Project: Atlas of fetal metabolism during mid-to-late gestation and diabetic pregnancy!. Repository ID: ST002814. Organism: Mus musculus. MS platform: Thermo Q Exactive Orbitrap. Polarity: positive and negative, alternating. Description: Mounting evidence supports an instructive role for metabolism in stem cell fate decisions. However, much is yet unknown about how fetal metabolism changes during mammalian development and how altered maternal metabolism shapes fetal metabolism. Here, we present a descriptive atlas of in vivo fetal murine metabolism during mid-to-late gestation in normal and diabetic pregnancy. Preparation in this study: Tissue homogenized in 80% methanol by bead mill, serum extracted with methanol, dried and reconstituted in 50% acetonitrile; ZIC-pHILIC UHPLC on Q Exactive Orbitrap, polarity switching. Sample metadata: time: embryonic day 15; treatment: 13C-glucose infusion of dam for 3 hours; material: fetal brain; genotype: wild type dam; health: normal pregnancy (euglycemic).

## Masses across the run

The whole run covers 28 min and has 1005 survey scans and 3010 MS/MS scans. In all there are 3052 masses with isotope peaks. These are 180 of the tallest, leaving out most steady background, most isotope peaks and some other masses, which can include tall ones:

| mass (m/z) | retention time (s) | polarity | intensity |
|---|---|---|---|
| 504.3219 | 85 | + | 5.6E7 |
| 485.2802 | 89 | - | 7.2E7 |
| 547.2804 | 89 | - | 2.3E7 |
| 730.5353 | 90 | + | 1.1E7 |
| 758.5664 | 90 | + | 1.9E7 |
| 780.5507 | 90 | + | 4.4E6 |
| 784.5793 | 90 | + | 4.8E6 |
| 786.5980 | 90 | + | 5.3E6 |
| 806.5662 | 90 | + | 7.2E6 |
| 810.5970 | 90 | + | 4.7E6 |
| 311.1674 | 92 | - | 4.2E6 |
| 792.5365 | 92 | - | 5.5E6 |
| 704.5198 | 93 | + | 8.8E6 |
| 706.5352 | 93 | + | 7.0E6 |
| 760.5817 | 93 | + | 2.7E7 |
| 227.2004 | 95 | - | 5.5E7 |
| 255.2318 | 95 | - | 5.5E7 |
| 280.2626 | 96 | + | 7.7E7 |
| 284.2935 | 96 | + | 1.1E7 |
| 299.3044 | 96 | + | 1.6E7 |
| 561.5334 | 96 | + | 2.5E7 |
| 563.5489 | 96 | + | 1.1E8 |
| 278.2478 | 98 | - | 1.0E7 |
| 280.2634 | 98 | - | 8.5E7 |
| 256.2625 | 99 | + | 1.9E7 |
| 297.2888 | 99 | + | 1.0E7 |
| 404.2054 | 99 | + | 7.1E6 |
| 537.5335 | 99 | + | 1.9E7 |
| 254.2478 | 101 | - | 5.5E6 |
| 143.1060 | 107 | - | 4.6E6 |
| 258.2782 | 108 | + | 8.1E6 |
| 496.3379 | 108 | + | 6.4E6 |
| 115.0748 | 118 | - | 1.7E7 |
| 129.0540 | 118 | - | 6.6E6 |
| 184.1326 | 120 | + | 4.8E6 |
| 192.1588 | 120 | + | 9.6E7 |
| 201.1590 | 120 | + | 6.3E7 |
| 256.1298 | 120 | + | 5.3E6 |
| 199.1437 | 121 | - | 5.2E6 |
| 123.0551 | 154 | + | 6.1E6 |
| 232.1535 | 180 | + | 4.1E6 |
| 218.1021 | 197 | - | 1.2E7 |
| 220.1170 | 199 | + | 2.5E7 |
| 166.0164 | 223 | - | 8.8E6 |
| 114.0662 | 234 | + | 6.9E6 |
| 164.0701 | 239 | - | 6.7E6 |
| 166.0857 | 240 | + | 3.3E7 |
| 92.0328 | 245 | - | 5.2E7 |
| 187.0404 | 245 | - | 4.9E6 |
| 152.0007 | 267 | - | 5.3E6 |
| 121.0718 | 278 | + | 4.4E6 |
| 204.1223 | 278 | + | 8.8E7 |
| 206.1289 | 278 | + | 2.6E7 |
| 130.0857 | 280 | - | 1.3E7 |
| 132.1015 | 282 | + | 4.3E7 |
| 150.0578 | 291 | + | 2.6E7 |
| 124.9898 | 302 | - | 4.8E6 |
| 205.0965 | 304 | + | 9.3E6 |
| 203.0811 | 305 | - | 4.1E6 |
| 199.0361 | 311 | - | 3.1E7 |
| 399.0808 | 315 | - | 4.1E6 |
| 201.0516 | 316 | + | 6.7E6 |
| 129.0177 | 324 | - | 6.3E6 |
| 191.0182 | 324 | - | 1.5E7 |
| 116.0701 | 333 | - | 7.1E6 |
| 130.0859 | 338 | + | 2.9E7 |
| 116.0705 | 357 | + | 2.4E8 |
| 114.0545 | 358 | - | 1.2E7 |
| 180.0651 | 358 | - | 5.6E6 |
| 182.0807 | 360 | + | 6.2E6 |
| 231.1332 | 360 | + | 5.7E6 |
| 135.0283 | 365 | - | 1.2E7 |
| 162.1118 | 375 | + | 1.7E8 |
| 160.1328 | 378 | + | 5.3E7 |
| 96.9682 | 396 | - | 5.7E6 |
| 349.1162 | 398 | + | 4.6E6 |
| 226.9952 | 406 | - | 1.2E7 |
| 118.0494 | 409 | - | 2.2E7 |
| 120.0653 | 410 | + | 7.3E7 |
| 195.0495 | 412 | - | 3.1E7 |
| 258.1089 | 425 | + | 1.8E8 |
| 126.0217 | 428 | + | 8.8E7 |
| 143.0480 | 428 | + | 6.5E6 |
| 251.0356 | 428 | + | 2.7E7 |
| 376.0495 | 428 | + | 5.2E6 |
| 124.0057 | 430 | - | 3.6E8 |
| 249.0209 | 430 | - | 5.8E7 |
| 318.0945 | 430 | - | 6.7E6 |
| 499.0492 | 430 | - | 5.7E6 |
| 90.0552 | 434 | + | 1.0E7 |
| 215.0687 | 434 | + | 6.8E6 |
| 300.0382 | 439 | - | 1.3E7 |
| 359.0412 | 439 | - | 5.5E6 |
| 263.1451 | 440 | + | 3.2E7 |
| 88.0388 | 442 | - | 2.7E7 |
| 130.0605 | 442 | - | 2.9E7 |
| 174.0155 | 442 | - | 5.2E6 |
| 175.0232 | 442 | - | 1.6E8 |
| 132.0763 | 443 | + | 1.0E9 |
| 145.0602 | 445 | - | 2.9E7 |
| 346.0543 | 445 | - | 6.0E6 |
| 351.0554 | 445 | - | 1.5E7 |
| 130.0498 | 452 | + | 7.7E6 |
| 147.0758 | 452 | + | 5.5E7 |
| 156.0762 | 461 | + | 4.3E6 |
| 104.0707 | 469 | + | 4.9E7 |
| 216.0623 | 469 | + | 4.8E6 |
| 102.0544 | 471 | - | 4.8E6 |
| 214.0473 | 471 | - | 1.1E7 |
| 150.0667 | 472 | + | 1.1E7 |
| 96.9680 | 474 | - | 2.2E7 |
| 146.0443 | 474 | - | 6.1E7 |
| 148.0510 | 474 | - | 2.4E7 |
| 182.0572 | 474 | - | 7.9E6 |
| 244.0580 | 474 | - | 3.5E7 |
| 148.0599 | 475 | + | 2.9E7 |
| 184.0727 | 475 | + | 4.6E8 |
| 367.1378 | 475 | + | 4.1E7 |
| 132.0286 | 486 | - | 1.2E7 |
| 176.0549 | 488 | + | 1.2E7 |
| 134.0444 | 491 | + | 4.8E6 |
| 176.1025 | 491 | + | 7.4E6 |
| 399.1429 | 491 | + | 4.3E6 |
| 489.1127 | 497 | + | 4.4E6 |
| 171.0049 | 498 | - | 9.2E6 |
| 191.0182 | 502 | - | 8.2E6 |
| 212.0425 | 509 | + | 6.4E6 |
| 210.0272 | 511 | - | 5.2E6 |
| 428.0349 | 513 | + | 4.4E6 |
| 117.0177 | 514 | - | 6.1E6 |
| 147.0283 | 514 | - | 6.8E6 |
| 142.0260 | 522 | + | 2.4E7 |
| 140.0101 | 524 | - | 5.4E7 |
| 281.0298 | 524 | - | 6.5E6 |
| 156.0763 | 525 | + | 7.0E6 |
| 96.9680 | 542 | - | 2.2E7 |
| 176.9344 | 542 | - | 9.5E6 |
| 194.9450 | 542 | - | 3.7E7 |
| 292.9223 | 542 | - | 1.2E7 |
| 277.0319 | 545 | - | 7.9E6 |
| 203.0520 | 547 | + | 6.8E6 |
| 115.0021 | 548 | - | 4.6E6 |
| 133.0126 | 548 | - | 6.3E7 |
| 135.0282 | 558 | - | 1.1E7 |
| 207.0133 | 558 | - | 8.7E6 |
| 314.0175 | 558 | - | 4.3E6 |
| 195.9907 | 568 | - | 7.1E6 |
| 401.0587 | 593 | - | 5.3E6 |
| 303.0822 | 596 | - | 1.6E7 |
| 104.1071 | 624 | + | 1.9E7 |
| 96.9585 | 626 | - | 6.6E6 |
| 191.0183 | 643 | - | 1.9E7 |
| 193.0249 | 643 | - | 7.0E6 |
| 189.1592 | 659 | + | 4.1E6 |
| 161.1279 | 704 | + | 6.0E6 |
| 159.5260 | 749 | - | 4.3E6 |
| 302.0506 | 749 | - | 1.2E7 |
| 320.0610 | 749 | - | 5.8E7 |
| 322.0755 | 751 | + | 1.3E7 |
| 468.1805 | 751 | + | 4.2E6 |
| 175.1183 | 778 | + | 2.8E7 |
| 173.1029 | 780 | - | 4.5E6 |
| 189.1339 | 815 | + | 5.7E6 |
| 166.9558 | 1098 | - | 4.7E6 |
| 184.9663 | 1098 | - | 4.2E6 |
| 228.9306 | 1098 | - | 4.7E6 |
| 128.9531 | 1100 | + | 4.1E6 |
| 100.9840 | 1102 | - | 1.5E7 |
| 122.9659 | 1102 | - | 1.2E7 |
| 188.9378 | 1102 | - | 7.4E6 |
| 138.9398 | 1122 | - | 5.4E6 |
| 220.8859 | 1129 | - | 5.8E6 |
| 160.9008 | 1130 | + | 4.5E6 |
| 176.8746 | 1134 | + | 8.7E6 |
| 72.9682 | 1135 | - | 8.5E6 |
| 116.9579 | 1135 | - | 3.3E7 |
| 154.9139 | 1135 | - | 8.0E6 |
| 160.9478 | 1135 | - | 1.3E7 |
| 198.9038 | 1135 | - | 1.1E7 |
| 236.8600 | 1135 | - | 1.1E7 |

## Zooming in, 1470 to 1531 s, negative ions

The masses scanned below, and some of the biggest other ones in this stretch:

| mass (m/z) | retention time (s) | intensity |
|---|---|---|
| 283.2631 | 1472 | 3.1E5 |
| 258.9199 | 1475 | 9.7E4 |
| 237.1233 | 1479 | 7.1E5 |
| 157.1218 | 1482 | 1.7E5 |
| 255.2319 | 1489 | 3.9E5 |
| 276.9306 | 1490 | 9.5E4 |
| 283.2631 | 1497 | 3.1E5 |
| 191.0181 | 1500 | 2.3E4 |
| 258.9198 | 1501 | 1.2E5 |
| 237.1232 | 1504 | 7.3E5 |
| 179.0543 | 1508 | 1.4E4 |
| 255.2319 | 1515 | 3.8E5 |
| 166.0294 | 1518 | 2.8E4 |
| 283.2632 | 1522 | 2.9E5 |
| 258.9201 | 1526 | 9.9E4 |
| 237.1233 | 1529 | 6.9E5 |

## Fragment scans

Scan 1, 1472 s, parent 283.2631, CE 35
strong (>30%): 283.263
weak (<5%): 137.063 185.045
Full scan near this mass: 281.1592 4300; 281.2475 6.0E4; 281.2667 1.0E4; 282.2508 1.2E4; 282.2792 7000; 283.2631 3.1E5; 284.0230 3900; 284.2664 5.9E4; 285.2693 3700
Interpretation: The ion is C18H35O2-. A better scan would help confirm this.

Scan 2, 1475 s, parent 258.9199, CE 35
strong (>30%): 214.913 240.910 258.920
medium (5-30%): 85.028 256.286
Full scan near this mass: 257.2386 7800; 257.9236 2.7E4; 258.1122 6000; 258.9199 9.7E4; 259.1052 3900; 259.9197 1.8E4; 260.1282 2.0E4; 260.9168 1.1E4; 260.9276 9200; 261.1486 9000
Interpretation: Likely inorganic or metal-containing ion.

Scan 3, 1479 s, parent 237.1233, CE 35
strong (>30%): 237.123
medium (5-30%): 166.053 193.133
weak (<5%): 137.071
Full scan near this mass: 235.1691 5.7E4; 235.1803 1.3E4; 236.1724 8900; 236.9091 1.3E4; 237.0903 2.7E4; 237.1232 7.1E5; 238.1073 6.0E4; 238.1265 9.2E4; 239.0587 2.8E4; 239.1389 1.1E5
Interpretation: Tentative composition C12H17N2O3-. A better scan would help confirm this.

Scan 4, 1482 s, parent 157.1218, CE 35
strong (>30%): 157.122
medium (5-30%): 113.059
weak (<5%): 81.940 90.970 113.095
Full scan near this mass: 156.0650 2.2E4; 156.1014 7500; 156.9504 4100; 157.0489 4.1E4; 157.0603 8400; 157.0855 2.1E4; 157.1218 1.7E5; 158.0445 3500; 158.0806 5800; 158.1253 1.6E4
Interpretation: The ion is C9H17O2-. A better scan would help confirm this.

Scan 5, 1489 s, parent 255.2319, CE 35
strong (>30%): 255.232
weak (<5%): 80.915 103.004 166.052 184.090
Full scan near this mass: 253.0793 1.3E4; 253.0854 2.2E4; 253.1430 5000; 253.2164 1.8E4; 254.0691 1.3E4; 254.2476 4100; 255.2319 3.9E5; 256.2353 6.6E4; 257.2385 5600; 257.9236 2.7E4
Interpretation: The ion is C16H31O2-.

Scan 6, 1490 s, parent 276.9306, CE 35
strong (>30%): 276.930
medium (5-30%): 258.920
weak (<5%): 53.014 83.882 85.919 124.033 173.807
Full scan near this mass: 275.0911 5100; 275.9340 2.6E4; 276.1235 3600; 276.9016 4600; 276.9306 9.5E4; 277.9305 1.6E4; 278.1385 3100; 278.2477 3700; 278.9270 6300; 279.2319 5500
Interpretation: Likely inorganic or metal-containing ion.

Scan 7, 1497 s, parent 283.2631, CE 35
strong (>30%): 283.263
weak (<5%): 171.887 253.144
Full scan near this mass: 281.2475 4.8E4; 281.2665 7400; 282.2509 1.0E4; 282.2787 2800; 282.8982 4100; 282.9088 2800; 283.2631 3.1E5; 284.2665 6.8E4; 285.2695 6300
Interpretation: Tentative composition C18H35O2-. A better scan would help confirm this.

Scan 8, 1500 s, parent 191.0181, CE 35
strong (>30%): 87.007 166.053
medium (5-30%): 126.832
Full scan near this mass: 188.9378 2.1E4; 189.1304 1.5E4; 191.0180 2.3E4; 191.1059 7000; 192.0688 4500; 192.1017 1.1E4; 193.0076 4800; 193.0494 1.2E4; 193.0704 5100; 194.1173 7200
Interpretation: The ion is C6H7O7-. A better scan would help confirm this. Much of the strong signal is not assigned to this ion.

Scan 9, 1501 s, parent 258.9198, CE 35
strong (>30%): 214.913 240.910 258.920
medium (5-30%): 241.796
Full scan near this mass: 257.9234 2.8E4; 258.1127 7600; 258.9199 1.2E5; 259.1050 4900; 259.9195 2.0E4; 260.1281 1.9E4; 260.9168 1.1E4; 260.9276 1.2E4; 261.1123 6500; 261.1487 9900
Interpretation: Likely inorganic or metal-containing ion. A better scan would help confirm this.

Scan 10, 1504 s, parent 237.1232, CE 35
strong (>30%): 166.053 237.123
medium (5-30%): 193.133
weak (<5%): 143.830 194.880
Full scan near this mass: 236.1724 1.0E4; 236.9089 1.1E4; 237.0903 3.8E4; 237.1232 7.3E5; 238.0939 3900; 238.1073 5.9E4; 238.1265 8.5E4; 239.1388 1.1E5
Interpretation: Tentative composition C12H17N2O3-.

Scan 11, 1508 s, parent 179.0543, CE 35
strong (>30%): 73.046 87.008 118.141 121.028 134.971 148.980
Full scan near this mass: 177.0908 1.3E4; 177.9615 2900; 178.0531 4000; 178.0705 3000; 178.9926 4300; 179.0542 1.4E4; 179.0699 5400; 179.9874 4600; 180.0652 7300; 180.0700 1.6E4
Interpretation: Tentative composition C6H11O6-. A better scan would help confirm this. Much of the strong signal is not assigned to this ion.

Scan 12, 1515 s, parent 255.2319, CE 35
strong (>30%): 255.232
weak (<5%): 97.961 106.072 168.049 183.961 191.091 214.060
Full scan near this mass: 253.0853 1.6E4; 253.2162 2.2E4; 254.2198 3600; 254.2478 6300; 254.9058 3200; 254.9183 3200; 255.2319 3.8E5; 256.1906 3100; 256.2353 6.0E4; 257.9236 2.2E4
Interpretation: Tentative composition C16H31O2-.

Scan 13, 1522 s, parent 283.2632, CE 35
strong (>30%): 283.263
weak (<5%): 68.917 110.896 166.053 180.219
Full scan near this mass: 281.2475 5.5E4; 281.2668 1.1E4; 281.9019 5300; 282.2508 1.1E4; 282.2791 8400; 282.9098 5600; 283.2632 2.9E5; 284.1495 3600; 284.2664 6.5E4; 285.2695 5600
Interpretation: The ion is C18H35O2-.

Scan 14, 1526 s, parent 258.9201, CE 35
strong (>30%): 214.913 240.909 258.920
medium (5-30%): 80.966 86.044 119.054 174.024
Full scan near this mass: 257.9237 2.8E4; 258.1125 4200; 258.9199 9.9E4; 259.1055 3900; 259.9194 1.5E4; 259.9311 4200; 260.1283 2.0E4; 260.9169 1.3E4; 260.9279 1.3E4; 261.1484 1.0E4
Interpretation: Likely inorganic or metal-containing ion. A better scan would help confirm this.

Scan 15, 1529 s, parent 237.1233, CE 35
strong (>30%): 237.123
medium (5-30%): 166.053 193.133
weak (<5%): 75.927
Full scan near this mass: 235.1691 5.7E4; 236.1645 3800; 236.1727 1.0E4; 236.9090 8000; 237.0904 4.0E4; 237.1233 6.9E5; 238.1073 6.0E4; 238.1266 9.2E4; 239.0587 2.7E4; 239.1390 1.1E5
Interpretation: Tentative composition C12H17N2O3-. A better scan would help confirm this.

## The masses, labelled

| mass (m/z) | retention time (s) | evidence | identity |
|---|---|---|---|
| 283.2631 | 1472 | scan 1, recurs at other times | probably C18H35O2- (perhaps background, or a peak's tail) |
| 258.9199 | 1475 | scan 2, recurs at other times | probably an inorganic or metal-containing ion (perhaps background, or a peak's tail) |
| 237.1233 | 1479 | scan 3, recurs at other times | tentatively C12H17N2O3- (perhaps background, or a peak's tail) |
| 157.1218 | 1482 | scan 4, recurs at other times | probably C9H17O2- (perhaps background, or a peak's tail) |
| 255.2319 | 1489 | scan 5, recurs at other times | probably C16H31O2- (perhaps background, or a peak's tail) |
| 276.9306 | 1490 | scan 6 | probably an inorganic or metal-containing ion |
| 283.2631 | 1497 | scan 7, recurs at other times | tentatively C18H35O2- (perhaps background, or a peak's tail) |
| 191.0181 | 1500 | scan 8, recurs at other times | probably C6H7O7- (the spectrum may be mixed) (perhaps background, or a peak's tail) |
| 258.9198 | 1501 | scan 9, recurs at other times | probably an inorganic or metal-containing ion (perhaps background, or a peak's tail) |
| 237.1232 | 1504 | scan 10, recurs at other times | tentatively C12H17N2O3- (perhaps background, or a peak's tail) |
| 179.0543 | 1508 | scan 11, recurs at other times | tentatively C6H11O6- (the spectrum may be mixed) (perhaps background, or a peak's tail) |
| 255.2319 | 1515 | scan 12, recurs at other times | tentatively C16H31O2- (perhaps background, or a peak's tail) |
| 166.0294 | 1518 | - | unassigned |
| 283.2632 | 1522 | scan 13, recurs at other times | probably C18H35O2- (perhaps background, or a peak's tail) |
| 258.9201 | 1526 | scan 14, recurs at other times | probably an inorganic or metal-containing ion (perhaps background, or a peak's tail) |
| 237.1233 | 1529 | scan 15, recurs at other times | tentatively C12H17N2O3- (perhaps background, or a peak's tail) |